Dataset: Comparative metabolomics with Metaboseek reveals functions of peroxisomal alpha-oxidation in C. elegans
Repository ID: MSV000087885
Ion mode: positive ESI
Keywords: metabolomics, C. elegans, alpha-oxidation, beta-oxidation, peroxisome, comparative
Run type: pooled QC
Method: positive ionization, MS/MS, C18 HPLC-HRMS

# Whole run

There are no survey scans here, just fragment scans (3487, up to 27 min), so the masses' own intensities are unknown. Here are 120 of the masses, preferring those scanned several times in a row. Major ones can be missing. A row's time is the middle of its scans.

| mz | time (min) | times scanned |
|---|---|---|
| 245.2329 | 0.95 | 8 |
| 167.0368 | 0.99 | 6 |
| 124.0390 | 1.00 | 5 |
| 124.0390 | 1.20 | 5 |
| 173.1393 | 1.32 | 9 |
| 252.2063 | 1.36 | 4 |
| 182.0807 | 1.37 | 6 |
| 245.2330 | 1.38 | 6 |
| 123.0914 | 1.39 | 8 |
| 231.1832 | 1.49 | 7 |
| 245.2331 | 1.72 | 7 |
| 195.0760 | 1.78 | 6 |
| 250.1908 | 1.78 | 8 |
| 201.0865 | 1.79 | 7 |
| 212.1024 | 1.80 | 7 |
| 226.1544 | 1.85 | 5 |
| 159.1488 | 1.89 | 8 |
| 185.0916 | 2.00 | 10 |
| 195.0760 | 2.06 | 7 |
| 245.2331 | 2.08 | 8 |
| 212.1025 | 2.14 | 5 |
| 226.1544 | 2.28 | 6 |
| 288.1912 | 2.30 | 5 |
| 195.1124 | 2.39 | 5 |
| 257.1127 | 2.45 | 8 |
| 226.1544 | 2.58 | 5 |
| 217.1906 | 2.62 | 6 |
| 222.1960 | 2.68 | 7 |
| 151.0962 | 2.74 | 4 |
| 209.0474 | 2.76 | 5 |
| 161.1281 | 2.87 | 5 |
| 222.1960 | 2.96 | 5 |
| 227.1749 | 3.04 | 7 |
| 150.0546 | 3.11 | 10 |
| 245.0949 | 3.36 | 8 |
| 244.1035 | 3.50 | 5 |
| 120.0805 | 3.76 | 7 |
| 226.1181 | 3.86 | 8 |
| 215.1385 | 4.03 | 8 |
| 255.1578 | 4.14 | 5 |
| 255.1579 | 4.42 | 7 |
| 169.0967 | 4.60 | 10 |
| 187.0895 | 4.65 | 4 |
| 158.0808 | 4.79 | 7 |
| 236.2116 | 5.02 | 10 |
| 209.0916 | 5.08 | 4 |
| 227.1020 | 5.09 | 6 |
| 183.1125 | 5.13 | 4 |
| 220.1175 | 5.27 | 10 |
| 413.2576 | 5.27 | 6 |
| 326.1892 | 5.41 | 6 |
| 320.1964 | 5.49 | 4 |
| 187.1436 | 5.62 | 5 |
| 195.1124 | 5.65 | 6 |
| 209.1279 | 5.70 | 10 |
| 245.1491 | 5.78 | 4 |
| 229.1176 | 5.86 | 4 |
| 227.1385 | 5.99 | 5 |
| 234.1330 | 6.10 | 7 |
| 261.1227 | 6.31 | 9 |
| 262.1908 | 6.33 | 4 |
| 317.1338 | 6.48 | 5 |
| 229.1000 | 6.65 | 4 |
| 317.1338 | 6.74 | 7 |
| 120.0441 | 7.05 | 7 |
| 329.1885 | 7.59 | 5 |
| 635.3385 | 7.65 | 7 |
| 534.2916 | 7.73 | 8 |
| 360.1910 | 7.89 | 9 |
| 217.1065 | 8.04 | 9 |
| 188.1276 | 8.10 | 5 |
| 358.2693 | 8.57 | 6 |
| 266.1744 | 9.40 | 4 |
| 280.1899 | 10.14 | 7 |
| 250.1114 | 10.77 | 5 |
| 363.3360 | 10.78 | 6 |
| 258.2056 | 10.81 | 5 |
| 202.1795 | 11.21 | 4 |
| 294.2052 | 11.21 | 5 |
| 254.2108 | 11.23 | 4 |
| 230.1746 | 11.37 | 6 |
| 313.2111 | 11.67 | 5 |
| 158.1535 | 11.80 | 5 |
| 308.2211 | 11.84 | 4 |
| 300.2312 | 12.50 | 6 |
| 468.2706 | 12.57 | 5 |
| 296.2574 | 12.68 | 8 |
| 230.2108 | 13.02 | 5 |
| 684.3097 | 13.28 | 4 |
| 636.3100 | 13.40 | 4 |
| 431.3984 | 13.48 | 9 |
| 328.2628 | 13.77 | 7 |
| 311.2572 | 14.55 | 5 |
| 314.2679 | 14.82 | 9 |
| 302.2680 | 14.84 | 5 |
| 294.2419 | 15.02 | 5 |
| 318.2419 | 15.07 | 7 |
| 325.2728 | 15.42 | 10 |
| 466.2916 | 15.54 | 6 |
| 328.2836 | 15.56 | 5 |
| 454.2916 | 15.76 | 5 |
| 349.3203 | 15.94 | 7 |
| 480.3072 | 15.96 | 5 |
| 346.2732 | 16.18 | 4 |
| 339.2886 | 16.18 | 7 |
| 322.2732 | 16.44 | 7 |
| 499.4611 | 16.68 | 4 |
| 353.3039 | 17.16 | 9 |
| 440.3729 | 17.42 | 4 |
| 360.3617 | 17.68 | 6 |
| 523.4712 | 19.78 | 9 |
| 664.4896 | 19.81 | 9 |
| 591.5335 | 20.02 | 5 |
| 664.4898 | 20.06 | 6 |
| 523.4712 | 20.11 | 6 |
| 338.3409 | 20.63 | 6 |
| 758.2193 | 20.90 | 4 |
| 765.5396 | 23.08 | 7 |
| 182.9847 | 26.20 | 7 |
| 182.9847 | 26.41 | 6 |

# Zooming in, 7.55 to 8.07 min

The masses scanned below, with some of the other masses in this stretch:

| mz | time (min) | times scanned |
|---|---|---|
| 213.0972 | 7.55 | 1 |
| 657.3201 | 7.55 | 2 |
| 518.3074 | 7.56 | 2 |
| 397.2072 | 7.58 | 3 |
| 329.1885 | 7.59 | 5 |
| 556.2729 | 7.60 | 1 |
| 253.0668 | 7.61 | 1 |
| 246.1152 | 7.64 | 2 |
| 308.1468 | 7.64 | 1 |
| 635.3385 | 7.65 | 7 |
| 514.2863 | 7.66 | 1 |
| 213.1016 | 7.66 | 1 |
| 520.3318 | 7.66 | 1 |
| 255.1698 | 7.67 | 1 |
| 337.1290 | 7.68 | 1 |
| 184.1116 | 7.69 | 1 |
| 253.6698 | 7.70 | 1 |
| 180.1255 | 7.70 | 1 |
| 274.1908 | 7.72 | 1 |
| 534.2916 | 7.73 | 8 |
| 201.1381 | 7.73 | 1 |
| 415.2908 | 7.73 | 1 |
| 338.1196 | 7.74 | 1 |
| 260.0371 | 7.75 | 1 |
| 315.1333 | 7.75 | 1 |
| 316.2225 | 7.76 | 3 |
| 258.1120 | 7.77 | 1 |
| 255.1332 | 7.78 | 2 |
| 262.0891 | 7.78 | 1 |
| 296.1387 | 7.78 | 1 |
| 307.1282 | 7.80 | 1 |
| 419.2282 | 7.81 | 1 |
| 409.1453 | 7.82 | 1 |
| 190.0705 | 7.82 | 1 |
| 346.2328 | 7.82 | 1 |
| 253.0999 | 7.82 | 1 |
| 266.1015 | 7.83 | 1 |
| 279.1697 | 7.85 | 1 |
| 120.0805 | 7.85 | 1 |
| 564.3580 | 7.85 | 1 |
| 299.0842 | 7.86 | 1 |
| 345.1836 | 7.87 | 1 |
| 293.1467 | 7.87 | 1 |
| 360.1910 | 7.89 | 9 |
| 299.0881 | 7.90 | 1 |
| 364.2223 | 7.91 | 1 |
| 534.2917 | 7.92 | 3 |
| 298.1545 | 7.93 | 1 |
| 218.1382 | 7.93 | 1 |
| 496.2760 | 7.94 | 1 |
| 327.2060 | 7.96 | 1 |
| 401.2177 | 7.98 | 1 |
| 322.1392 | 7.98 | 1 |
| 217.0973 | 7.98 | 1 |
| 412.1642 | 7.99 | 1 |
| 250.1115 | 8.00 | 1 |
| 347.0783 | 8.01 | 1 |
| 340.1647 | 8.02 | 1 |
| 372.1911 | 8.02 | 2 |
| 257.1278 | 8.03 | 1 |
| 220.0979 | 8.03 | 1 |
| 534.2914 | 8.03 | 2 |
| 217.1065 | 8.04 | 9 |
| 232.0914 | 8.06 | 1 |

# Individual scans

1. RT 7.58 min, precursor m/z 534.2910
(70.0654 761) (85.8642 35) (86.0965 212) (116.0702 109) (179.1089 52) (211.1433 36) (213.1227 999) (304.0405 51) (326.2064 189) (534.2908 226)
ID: C26H40N5O7+; most likely C26H39N5O7 as [M+H]+. No structure assigned.
Peaks:
  70.0654 = C4H8N+
  86.0965 = C5H12N+
  116.0702 = C5H10NO2+
  213.1227 = C10H17N2O3+
  326.2064 = C16H28N3O4+
  534.2908 = C26H40N5O7+ (precursor)

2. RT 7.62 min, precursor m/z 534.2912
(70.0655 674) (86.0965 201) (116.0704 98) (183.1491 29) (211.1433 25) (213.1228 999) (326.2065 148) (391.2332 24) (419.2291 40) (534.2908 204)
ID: C26H40N5O7+; most likely C26H39N5O7 as [M+H]+. No structure assigned.
Peaks:
  70.0655 = C4H8N+
  86.0965 = C5H12N+
  116.0704 = C5H10NO2+
  213.1228 = C10H17N2O3+
  326.2065 = C16H28N3O4+
  534.2908 = C26H40N5O7+ (precursor)

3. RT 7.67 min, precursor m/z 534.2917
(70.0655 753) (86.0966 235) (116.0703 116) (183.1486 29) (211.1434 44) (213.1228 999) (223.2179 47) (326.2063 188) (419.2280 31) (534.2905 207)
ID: C26H40N5O7+; most likely C26H39N5O7 as [M+H]+. No structure assigned.
Peaks:
  70.0655 = C4H8N+
  86.0966 = C5H12N+
  116.0703 = C5H10NO2+
  211.1434 = C11H19N2O2+
  213.1228 = C10H17N2O3+
  326.2063 = C16H28N3O4+
  534.2905 = C26H40N5O7+ (precursor)

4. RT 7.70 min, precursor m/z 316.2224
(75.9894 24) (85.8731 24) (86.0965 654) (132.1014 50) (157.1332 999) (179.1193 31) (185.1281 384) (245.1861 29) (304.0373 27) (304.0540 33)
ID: C15H30N3O4+; most likely C15H29N3O4 as [M+H]+. No structure assigned.
Peaks:
  86.0965 = C5H12N+
  132.1014 = C6H14NO2+
  157.1332 = C8H17N2O+
  185.1281 = C9H17N2O2+
Structure candidates for C15H29N3O4 [M+H]+, most likely first:
  Ala-Ile-Ile, CCC(C)C(NC(=O)C(NC(=O)C(C)N)C(C)CC)C(=O)O 8%
  Ala-Ile-Leu, CCC(C)C(NC(=O)C(C)N)C(=O)NC(CC(C)C)C(=O)O 6%
  Ala-Leu-Ile, CCC(C)C(NC(=O)C(CC(C)C)NC(=O)C(C)N)C(=O)O 5%
  Ala-Leu-Leu, CC(C)CC(NC(=O)C(CC(C)C)NC(=O)C(C)N)C(=O)O 3%
  other 78%

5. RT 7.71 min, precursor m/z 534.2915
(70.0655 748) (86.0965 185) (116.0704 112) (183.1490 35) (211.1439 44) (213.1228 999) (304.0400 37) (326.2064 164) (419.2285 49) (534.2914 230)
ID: C26H40N5O7+; most likely C26H39N5O7 as [M+H]+. No structure assigned.
Peaks:
  70.0655 = C4H8N+
  86.0965 = C5H12N+
  116.0704 = C5H10NO2+
  211.1439 = C11H19N2O2+
  213.1228 = C10H17N2O3+
  326.2064 = C16H28N3O4+
  419.2285 = C21H31N4O5+
  534.2914 = C26H40N5O7+ (precursor)

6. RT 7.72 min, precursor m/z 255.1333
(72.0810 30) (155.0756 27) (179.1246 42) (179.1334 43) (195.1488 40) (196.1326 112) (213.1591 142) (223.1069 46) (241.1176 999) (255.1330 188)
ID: C12H19N2O4+; most likely C12H18N2O4 as [M+H]+. No structure assigned.
Peaks:
  196.1326 = C11H18NO2+ (CHNO2 lost)
  223.1069 = C11H15N2O3+ (CH4O lost)
  241.1176 = C11H17N2O4+ (CH2 lost)
  255.1330 = C12H19N2O4+ (precursor)

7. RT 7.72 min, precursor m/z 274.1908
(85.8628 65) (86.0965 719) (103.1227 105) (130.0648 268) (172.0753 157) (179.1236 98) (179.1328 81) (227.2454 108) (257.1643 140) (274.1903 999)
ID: Tentative formulas, best first: C16H24N3O+ 0.92. The first would be C16H23N3O as [M+H]+. Under C16H24N3O+: assigned product ions: 257.1643 C16H21N2O+, 172.0753 C11H10NO+, 130.0648 C9H8N+, 103.1227 C5H15N2+, 86.0965 C5H12N+. Precursor loses NH3 to 257.1643.

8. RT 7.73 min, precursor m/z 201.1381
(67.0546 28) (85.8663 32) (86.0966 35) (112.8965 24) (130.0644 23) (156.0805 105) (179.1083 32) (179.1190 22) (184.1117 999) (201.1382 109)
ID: C13H17N2+; most likely C13H16N2 as [M+H]+. No structure assigned. Class: Indoles and derivatives.
Peaks:
  156.0805 = C11H10N+ (C2H7N lost)
  184.1117 = C13H14N+ (NH3 lost)
  201.1382 = C13H17N2+ (precursor)
Structure candidates for C13H16N2 [M+H]+, most likely first:
  3-piperidin-2-yl-1H-indole, c1ccc2c(C3CCCCN3)c[nH]c2c1 6%
  1-(1H-indol-3-yl)cyclopentan-1-amine, NC1(c2c[nH]c3ccccc23)CCCC1 4%
  other 90%

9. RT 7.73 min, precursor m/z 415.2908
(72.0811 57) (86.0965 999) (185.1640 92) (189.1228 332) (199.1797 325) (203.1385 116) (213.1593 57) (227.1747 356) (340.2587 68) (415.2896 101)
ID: C20H39N4O5+; most likely C20H38N4O5 as [M+H]+. No structure assigned.
Peaks:
  72.0811 = C4H10N+
  86.0965 = C5H12N+
  185.1640 = C10H21N2O+
  189.1228 = C8H17N2O3+
  199.1797 = C11H23N2O+
  203.1385 = C9H19N2O3+
  213.1593 = C11H21N2O2+
  227.1747 = C12H23N2O2+
  340.2587 = C18H34N3O3+ (C2H5NO2 lost)
  415.2896 = C20H39N4O5+ (precursor)

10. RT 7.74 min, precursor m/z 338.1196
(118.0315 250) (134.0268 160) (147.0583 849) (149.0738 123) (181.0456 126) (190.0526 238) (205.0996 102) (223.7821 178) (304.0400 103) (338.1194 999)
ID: Tentative formulas, best first: C12H24N3O4S2+ 0.31.

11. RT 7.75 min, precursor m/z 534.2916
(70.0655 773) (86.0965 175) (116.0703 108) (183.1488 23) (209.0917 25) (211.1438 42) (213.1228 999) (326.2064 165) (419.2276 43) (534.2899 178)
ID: C26H40N5O7+; most likely C26H39N5O7 as [M+H]+. No structure assigned.
Peaks:
  70.0655 = C4H8N+
  86.0965 = C5H12N+
  116.0703 = C5H10NO2+
  211.1438 = C11H19N2O2+
  213.1228 = C10H17N2O3+
  326.2064 = C16H28N3O4+
  419.2276 = C21H31N4O5+
  534.2899 = C26H40N5O7+ (precursor)

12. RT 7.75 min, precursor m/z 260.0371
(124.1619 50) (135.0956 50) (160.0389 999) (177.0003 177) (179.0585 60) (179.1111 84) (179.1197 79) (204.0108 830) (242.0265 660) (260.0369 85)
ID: C13H10NO3S+; most likely C13H9NO3S as [M+H]+. No structure assigned.
Peaks:
  160.0389 = C9H6NO2+ (C4H4OS lost)
  177.0003 = C9H5O2S+ (C4H5NO lost)
  204.0108 = C10H6NO2S+ (C3H4O lost)
  242.0265 = C13H8NO2S+ (H2O lost)
  260.0369 = C13H10NO3S+ (precursor)

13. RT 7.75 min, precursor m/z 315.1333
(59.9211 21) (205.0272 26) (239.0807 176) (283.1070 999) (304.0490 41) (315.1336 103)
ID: C17H19N2O4+; most likely C17H18N2O4 as [M+H]+. No structure assigned.
Peaks:
  239.0807 = C14H11N2O2+ (C3H8O2 lost)
  283.1070 = C16H15N2O3+ (CH4O lost)
  315.1336 = C17H19N2O4+ (precursor)
Structure candidates for C17H18N2O4 [M+H]+, most likely first:
  COC(=O)c1c(C)nc(C)c(C(=O)OC)c1-c1ccc(N)cc1 27%
  COC(=O)c1c(C)nc(C)c(C(=O)OC)c1-c1cccc(N)c1 4%
  other 69%

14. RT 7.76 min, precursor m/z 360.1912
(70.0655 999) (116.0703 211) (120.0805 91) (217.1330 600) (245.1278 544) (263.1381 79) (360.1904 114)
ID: Likely Pro-Phe-Pro, O=C(NC(Cc1ccccc1)C(=O)N1CCCC1C(=O)O)C1CCCN1 or a close isomer (C19H25N3O4, [M+H]+). Class: Polypeptides.
Peaks:
  70.0655 = C4H8N+
  116.0703 = C5H10NO2+
  120.0805 = C8H10N+
  217.1330 = C13H17N2O+
  245.1278 = C14H17N2O2+
  263.1381 = C14H19N2O3+ (C5H7NO lost)
  360.1904 = C19H26N3O4+ (precursor)

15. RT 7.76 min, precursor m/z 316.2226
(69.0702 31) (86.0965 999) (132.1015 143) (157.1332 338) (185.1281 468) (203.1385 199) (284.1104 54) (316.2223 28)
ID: C15H30N3O4+; most likely C15H29N3O4 as [M+H]+. No structure assigned.
Peaks:
  86.0965 = C5H12N+
  132.1015 = C6H14NO2+
  157.1332 = C8H17N2O+
  185.1281 = C9H17N2O2+
  203.1385 = C9H19N2O3+
  316.2223 = C15H30N3O4+ (precursor)
Structure candidates for C15H29N3O4 [M+H]+, most likely first:
  Leu-Ala-Leu, CC(C)CC(N)C(=O)NC(C)C(=O)NC(CC(C)C)C(=O)O 13%
  other 87%

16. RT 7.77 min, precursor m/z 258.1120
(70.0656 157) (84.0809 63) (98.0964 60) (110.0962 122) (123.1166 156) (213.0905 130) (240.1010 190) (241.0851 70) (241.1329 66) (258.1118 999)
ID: Ion formula C15H16NO3+; adduct and structure open.
Peaks:
  70.0656 = C4H8N+
  84.0809 = C5H10N+
  110.0962 = C7H12N+
  213.0905 = C14H13O2+ (CH3NO lost)
  240.1010 = C15H14NO2+ (H2O lost)
  241.0851 = C15H13O3+ (NH3 lost)
  258.1118 = C15H16NO3+ (precursor)

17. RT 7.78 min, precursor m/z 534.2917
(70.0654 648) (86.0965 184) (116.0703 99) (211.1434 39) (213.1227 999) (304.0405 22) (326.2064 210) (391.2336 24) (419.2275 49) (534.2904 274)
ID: C26H40N5O7+; most likely C26H39N5O7 as [M+H]+. No structure assigned.
Peaks:
  70.0654 = C4H8N+
  86.0965 = C5H12N+
  116.0703 = C5H10NO2+
  213.1227 = C10H17N2O3+
  326.2064 = C16H28N3O4+
  419.2275 = C21H31N4O5+
  534.2904 = C26H40N5O7+ (precursor)

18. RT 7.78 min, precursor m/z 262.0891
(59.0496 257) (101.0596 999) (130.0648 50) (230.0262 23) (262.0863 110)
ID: Ion formula C14H16NO2S+; adduct and structure open.
Peaks:
  59.0496 = C3H7O+
  101.0596 = C5H9O2+
  130.0648 = C9H8N+
  262.0863 = C14H16NO2S+ (precursor)

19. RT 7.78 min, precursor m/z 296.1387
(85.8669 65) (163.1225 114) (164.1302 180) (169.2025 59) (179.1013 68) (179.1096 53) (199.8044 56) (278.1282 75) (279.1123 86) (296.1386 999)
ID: Ion formula C17H18N3O2+; adduct and structure open.

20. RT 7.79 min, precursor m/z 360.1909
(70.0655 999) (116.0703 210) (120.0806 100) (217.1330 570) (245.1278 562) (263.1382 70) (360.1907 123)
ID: Likely Pro-Phe-Pro, O=C(NC(Cc1ccccc1)C(=O)N1CCCC1C(=O)O)C1CCCN1 or a close isomer (C19H25N3O4, [M+H]+). Class: Polypeptides.
Peaks:
  70.0655 = C4H8N+
  116.0703 = C5H10NO2+
  120.0806 = C8H10N+
  217.1330 = C13H17N2O+
  245.1278 = C14H17N2O2+
  263.1382 = C14H19N2O3+ (C5H7NO lost)
  360.1907 = C19H26N3O4+ (precursor)

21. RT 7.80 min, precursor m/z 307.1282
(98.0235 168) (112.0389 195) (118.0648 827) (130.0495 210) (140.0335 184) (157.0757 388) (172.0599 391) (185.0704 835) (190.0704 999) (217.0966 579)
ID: C15H19N2O5+; most likely C15H18N2O5 as [M+H]+. No structure assigned.
Peaks:
  98.0235 = C4H4NO2+
  112.0389 = C5H6NO2+
  118.0648 = C8H8N+
  130.0495 = C5H8NO3+
  140.0335 = C6H6NO3+
  157.0757 = C10H9N2+
  172.0599 = C7H10NO4+
  185.0704 = C11H9N2O+
  190.0704 = C7H12NO5+
  217.0966 = C12H13N2O2+ (C3H6O3 lost)

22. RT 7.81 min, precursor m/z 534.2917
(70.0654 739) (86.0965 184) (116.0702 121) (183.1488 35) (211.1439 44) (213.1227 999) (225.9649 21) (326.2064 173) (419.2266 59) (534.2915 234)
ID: C26H40N5O7+; most likely C26H39N5O7 as [M+H]+. No structure assigned.
Peaks:
  70.0654 = C4H8N+
  86.0965 = C5H12N+
  116.0702 = C5H10NO2+
  211.1439 = C11H19N2O2+
  213.1227 = C10H17N2O3+
  326.2064 = C16H28N3O4+
  534.2915 = C26H40N5O7+ (precursor)

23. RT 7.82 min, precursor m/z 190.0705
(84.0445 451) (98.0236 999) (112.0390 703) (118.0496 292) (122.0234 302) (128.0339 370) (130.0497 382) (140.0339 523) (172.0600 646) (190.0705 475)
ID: Ion formula C7H12NO5+; adduct and structure open.
Peaks:
  84.0445 = C4H6NO+
  98.0236 = C4H4NO2+ (C3H8O3 lost)
  112.0390 = C5H6NO2+ (C2H6O3 lost)
  118.0496 = C4H8NO3+ (C3H4O2 lost)
  122.0234 = C6H4NO2+
  128.0339 = C5H6NO3+ (C2H6O2 lost)
  130.0497 = C5H8NO3+ (C2H4O2 lost)
  140.0339 = C6H6NO3+
  172.0600 = C7H10NO4+ (H2O lost)
  190.0705 = C7H12NO5+ (precursor)

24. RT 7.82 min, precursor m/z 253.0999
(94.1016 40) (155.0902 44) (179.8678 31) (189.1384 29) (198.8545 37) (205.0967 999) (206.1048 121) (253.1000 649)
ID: Ion formula probably C12H17N2O2S+.
Peaks:
  205.0967 = C11H13N2O2+ (CH4S lost)
  206.1048 = C11H14N2O2+•
  253.1000 = C12H17N2O2S+ (precursor)

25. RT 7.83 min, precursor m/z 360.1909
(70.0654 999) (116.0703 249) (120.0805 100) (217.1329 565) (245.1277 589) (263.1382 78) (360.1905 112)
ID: Likely Pro-Phe-Pro, O=C(NC(Cc1ccccc1)C(=O)N1CCCC1C(=O)O)C1CCCN1 or a close isomer (C19H25N3O4, [M+H]+). Class: Polypeptides.
Peaks:
  70.0654 = C4H8N+
  116.0703 = C5H10NO2+
  120.0805 = C8H10N+
  217.1329 = C13H17N2O+
  245.1277 = C14H17N2O2+
  263.1382 = C14H19N2O3+ (C5H7NO lost)
  360.1905 = C19H26N3O4+ (precursor)

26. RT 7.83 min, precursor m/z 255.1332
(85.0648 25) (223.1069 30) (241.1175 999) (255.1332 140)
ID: C12H19N2O4+; most likely C12H18N2O4 as [M+H]+. No structure assigned.
Peaks:
  241.1175 = C11H17N2O4+ (CH2 lost)
  255.1332 = C12H19N2O4+ (precursor)
Structure candidates for C12H18N2O4 [M+H]+, most likely first:
  3-hexyl-5-methoxycarbonylimidazole-4-carboxylic acid, CCCCCCn1cnc(C(=O)OC)c1C(=O)O 14%
  other 86%

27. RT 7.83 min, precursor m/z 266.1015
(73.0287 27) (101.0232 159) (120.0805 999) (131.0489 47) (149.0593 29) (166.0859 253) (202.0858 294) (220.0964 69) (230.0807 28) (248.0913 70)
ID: [M+H]+ of C13H15NO5, probably N-succinyl-phenylalanine, O=C(O)CCC(=O)NC(Cc1ccccc1)C(=O)O. Class: Carboxylic acids and derivatives.
Peaks:
  101.0232 = C4H5O3+ (piece *C(=O)CCC(=O)O)
  120.0805 = C8H10N+ phenylalanine immonium
  131.0489 = C9H7O+
  166.0859 = C9H12NO2+ (piece *NC(Cc1ccccc1)C(=O)O)
  202.0858 = C12H12NO2+ (CH2O2 + H2O lost)
  220.0964 = C12H14NO3+ (CH2O2 lost)
  248.0913 = C13H14NO4+ (H2O lost)
Structure candidates for C13H15NO5 [M+H]+, most likely first:
  N-succinyl-phenylalanine, O=C(O)CCC(=O)NC(Cc1ccccc1)C(=O)O 74%
  other 26%

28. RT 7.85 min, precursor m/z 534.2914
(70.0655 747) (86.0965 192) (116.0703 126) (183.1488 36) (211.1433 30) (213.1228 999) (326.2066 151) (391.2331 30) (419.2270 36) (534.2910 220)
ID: C26H40N5O7+; most likely C26H39N5O7 as [M+H]+. No structure assigned.
Peaks:
  70.0655 = C4H8N+
  86.0965 = C5H12N+
  116.0703 = C5H10NO2+
  213.1228 = C10H17N2O3+
  326.2066 = C16H28N3O4+
  534.2910 = C26H40N5O7+ (precursor)

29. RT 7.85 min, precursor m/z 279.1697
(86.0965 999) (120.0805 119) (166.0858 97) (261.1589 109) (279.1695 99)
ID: Likely H-Ile-Phe, CCC(C)C(N)C(=O)NC(Cc1ccccc1)C(=O)O or a close isomer (C15H22N2O3, [M+H]+). Class: Carboxylic acids and derivatives.
Peaks:
  86.0965 = C5H12N+
  120.0805 = C8H10N+
  166.0858 = C9H12NO2+
  261.1589 = C15H21N2O2+ (H2O lost)
  279.1695 = C15H23N2O3+ (precursor)
Structure candidates for C15H22N2O3 [M+H]+, most likely first:
  H-Ile-Phe, CCC(C)C(N)C(=O)NC(Cc1ccccc1)C(=O)O 35%
  H-Leu-Phe-OH, CC(C)CC(N)C(=O)NC(Cc1ccccc1)C(=O)O 22%
  other 43%

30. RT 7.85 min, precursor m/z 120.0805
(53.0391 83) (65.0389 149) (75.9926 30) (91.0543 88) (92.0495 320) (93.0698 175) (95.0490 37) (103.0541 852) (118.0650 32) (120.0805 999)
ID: Ion formula C8H10N+; adduct and structure open. May be an in-source fragment.
Peaks:
  53.0391 = C4H5+ (C4H5N lost)
  65.0389 = C5H5+ (C3H5N lost)
  91.0543 = C7H7+ (CH3N lost)
  92.0495 = C6H6N+ (C2H4 lost)
  93.0698 = C7H9+ (HCN lost)
  103.0541 = C8H7+ (NH3 lost)
  120.0805 = C8H10N+ (precursor)

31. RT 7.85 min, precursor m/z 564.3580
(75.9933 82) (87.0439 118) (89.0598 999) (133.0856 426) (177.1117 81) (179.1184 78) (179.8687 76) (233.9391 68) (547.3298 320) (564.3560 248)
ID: [M+NH4]+ of C24H50O13: dodecaethylene glycol, OCCOCCOCCOCCOCCOCCOCCOCCOCCOCCOCCOCCO. Class: Organooxygen compounds.
Peaks:
  87.0439 = C4H7O2+
  89.0598 = C4H9O2+ (piece *CCOCCO)
  133.0856 = C6H13O3+ (piece *CCOCCOCCO)
  177.1117 = C8H17O4+ (piece *CCOCCOCCOCCO)
  547.3298 = C24H51O13+ (NH3 lost)
  564.3560 = C24H54NO13+ (precursor)
Structure candidates for C24H50O13 [M+NH4]+, most likely first:
  dodecaethylene glycol, OCCOCCOCCOCCOCCOCCOCCOCCOCCOCCOCCOCCO 92%
  other 8%

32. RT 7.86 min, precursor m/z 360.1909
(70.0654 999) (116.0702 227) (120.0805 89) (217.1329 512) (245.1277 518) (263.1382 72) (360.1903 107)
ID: Likely Pro-Phe-Pro, O=C(NC(Cc1ccccc1)C(=O)N1CCCC1C(=O)O)C1CCCN1 or a close isomer (C19H25N3O4, [M+H]+). Class: Polypeptides.
Peaks:
  70.0654 = C4H8N+
  116.0702 = C5H10NO2+
  120.0805 = C8H10N+
  217.1329 = C13H17N2O+
  245.1277 = C14H17N2O2+
  263.1382 = C14H19N2O3+ (C5H7NO lost)
  360.1903 = C19H26N3O4+ (precursor)

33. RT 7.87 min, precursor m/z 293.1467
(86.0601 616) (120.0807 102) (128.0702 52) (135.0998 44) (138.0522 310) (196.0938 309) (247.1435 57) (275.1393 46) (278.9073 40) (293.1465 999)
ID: Tentative formulas, best first: C13H22N2NaO4+ 0.15. Low-mass fragments fit 128.0702 C6H10NO2+, 120.0807 C8H10N+, 86.0601 C4H8NO+.

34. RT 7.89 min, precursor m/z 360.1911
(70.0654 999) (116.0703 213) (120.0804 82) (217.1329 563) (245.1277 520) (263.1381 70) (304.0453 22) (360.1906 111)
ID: Likely Pro-Phe-Pro, O=C(NC(Cc1ccccc1)C(=O)N1CCCC1C(=O)O)C1CCCN1 or a close isomer (C19H25N3O4, [M+H]+). Class: Polypeptides.
Peaks:
  70.0654 = C4H8N+
  116.0703 = C5H10NO2+
  120.0804 = C8H10N+
  217.1329 = C13H17N2O+
  245.1277 = C14H17N2O2+
  263.1381 = C14H19N2O3+ (C5H7NO lost)
  360.1906 = C19H26N3O4+ (precursor)

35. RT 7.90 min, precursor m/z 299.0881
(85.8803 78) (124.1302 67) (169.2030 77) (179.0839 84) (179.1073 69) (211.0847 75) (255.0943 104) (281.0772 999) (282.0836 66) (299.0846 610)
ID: Precursor loses H2O to 281.0772.

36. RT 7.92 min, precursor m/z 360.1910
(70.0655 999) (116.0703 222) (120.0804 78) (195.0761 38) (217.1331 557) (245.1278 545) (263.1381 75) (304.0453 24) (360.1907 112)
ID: Likely Pro-Phe-Pro, O=C(NC(Cc1ccccc1)C(=O)N1CCCC1C(=O)O)C1CCCN1 or a close isomer (C19H25N3O4, [M+H]+). Class: Polypeptides.
Peaks:
  70.0655 = C4H8N+
  116.0703 = C5H10NO2+
  120.0804 = C8H10N+
  217.1331 = C13H17N2O+
  245.1278 = C14H17N2O2+
  263.1381 = C14H19N2O3+ (C5H7NO lost)
  360.1907 = C19H26N3O4+ (precursor)

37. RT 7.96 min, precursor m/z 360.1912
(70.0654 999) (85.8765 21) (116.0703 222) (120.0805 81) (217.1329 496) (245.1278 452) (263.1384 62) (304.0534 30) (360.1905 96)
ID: Likely Pro-Phe-Pro, O=C(NC(Cc1ccccc1)C(=O)N1CCCC1C(=O)O)C1CCCN1 or a close isomer (C19H25N3O4, [M+H]+). Class: Polypeptides.
Peaks:
  70.0654 = C4H8N+
  116.0703 = C5H10NO2+
  120.0805 = C8H10N+
  217.1329 = C13H17N2O+
  245.1278 = C14H17N2O2+
  263.1384 = C14H19N2O3+ (C5H7NO lost)
  360.1905 = C19H26N3O4+ (precursor)

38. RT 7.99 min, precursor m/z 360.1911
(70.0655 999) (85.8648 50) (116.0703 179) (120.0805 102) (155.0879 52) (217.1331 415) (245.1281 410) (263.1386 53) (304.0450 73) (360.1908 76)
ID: Likely Pro-Phe-Pro, O=C(NC(Cc1ccccc1)C(=O)N1CCCC1C(=O)O)C1CCCN1 or a close isomer (C19H25N3O4, [M+H]+). Class: Polypeptides.
Peaks:
  70.0655 = C4H8N+
  116.0703 = C5H10NO2+
  120.0805 = C8H10N+
  217.1331 = C13H17N2O+
  245.1281 = C14H17N2O2+
  263.1386 = C14H19N2O3+ (C5H7NO lost)
  360.1908 = C19H26N3O4+ (precursor)

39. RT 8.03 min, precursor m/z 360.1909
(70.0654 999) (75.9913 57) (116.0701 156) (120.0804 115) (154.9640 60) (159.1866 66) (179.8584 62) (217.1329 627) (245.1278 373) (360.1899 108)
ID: Likely Pro-Phe-Pro, O=C(NC(Cc1ccccc1)C(=O)N1CCCC1C(=O)O)C1CCCN1 or a close isomer (C19H25N3O4, [M+H]+). Class: Polypeptides.
Peaks:
  70.0654 = C4H8N+
  116.0701 = C5H10NO2+
  120.0804 = C8H10N+
  217.1329 = C13H17N2O+
  245.1278 = C14H17N2O2+
  360.1899 = C19H26N3O4+ (precursor)

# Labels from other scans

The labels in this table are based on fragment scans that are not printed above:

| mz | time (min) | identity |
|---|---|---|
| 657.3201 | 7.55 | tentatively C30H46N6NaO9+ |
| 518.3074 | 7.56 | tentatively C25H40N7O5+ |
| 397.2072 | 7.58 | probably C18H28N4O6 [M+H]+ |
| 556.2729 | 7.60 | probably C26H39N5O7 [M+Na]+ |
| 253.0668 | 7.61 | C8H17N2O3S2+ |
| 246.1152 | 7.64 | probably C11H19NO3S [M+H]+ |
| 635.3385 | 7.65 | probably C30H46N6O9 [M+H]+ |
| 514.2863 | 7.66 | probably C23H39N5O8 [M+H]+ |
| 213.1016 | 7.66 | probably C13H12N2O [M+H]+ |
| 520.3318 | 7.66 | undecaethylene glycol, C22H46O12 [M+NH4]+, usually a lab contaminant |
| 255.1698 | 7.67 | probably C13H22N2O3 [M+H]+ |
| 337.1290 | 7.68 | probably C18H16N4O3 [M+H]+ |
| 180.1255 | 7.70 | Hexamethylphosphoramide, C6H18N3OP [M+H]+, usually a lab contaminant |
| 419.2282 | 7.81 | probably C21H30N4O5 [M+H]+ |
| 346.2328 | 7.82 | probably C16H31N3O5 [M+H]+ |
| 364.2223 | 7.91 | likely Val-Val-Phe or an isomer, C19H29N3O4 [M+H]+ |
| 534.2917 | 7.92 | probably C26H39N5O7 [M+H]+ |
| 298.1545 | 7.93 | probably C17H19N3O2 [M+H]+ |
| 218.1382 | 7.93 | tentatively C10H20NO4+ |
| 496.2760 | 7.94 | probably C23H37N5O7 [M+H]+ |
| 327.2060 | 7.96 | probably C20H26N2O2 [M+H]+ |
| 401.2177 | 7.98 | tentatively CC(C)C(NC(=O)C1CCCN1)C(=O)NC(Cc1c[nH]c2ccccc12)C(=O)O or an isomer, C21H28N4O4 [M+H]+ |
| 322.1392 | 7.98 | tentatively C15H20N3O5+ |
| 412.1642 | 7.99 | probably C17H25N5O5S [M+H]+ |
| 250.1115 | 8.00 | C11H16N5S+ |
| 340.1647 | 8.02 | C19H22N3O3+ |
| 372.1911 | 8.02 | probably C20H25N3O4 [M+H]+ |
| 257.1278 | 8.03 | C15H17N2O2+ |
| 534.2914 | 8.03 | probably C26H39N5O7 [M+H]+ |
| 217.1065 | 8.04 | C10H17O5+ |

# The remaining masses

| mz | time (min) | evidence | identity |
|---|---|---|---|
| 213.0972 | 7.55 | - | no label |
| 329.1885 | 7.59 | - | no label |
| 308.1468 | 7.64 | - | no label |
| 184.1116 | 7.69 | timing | probably [M+H-NH3]+ of the molecule that gives 201.1381 (C13H16N2) |
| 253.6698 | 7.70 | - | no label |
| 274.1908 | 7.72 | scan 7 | no label |
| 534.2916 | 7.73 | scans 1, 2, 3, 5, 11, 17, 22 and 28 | probably C26H39N5O7 [M+H]+ |
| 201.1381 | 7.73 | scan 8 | probably C13H16N2 [M+H]+ |
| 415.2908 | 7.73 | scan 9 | probably C20H38N4O5 [M+H]+ |
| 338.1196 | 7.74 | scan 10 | no label |
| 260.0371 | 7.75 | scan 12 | probably C13H9NO3S [M+H]+ |
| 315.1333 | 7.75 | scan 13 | probably C17H18N2O4 [M+H]+ |
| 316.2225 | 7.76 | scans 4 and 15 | probably C15H29N3O4 [M+H]+ |
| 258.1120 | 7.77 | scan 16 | C15H16NO3+ |
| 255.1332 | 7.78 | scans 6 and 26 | probably C12H18N2O4 [M+H]+ |
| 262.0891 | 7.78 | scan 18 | C14H16NO2S+ |
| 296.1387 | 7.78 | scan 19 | probably C17H18N3O2+ |
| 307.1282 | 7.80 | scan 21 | probably C15H18N2O5 [M+H]+ |
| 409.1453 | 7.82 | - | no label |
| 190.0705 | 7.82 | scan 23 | C7H12NO5+ |
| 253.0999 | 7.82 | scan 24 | tentatively C12H17N2O2S+ |
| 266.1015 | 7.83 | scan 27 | likely N-succinyl-phenylalanine, C13H15NO5 [M+H]+ |
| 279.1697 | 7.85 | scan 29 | likely H-Ile-Phe or an isomer, C15H22N2O3 [M+H]+ |
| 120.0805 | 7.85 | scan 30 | C8H10N+ |
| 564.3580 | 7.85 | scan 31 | dodecaethylene glycol, C24H50O13 [M+NH4]+, usually a lab contaminant |
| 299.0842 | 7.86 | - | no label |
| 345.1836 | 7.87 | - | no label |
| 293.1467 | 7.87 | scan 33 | no label |
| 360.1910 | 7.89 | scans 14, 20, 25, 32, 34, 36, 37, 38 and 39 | likely Pro-Phe-Pro or an isomer, C19H25N3O4 [M+H]+ |
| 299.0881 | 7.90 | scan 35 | no label |
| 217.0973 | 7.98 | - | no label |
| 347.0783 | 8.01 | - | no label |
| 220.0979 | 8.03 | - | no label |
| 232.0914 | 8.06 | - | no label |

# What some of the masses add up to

- At 7.73 min, 2 masses probably come from one molecule, C13H16N2: 201.1381 [M+H]+ and 184.1116 [M+H-NH3]+.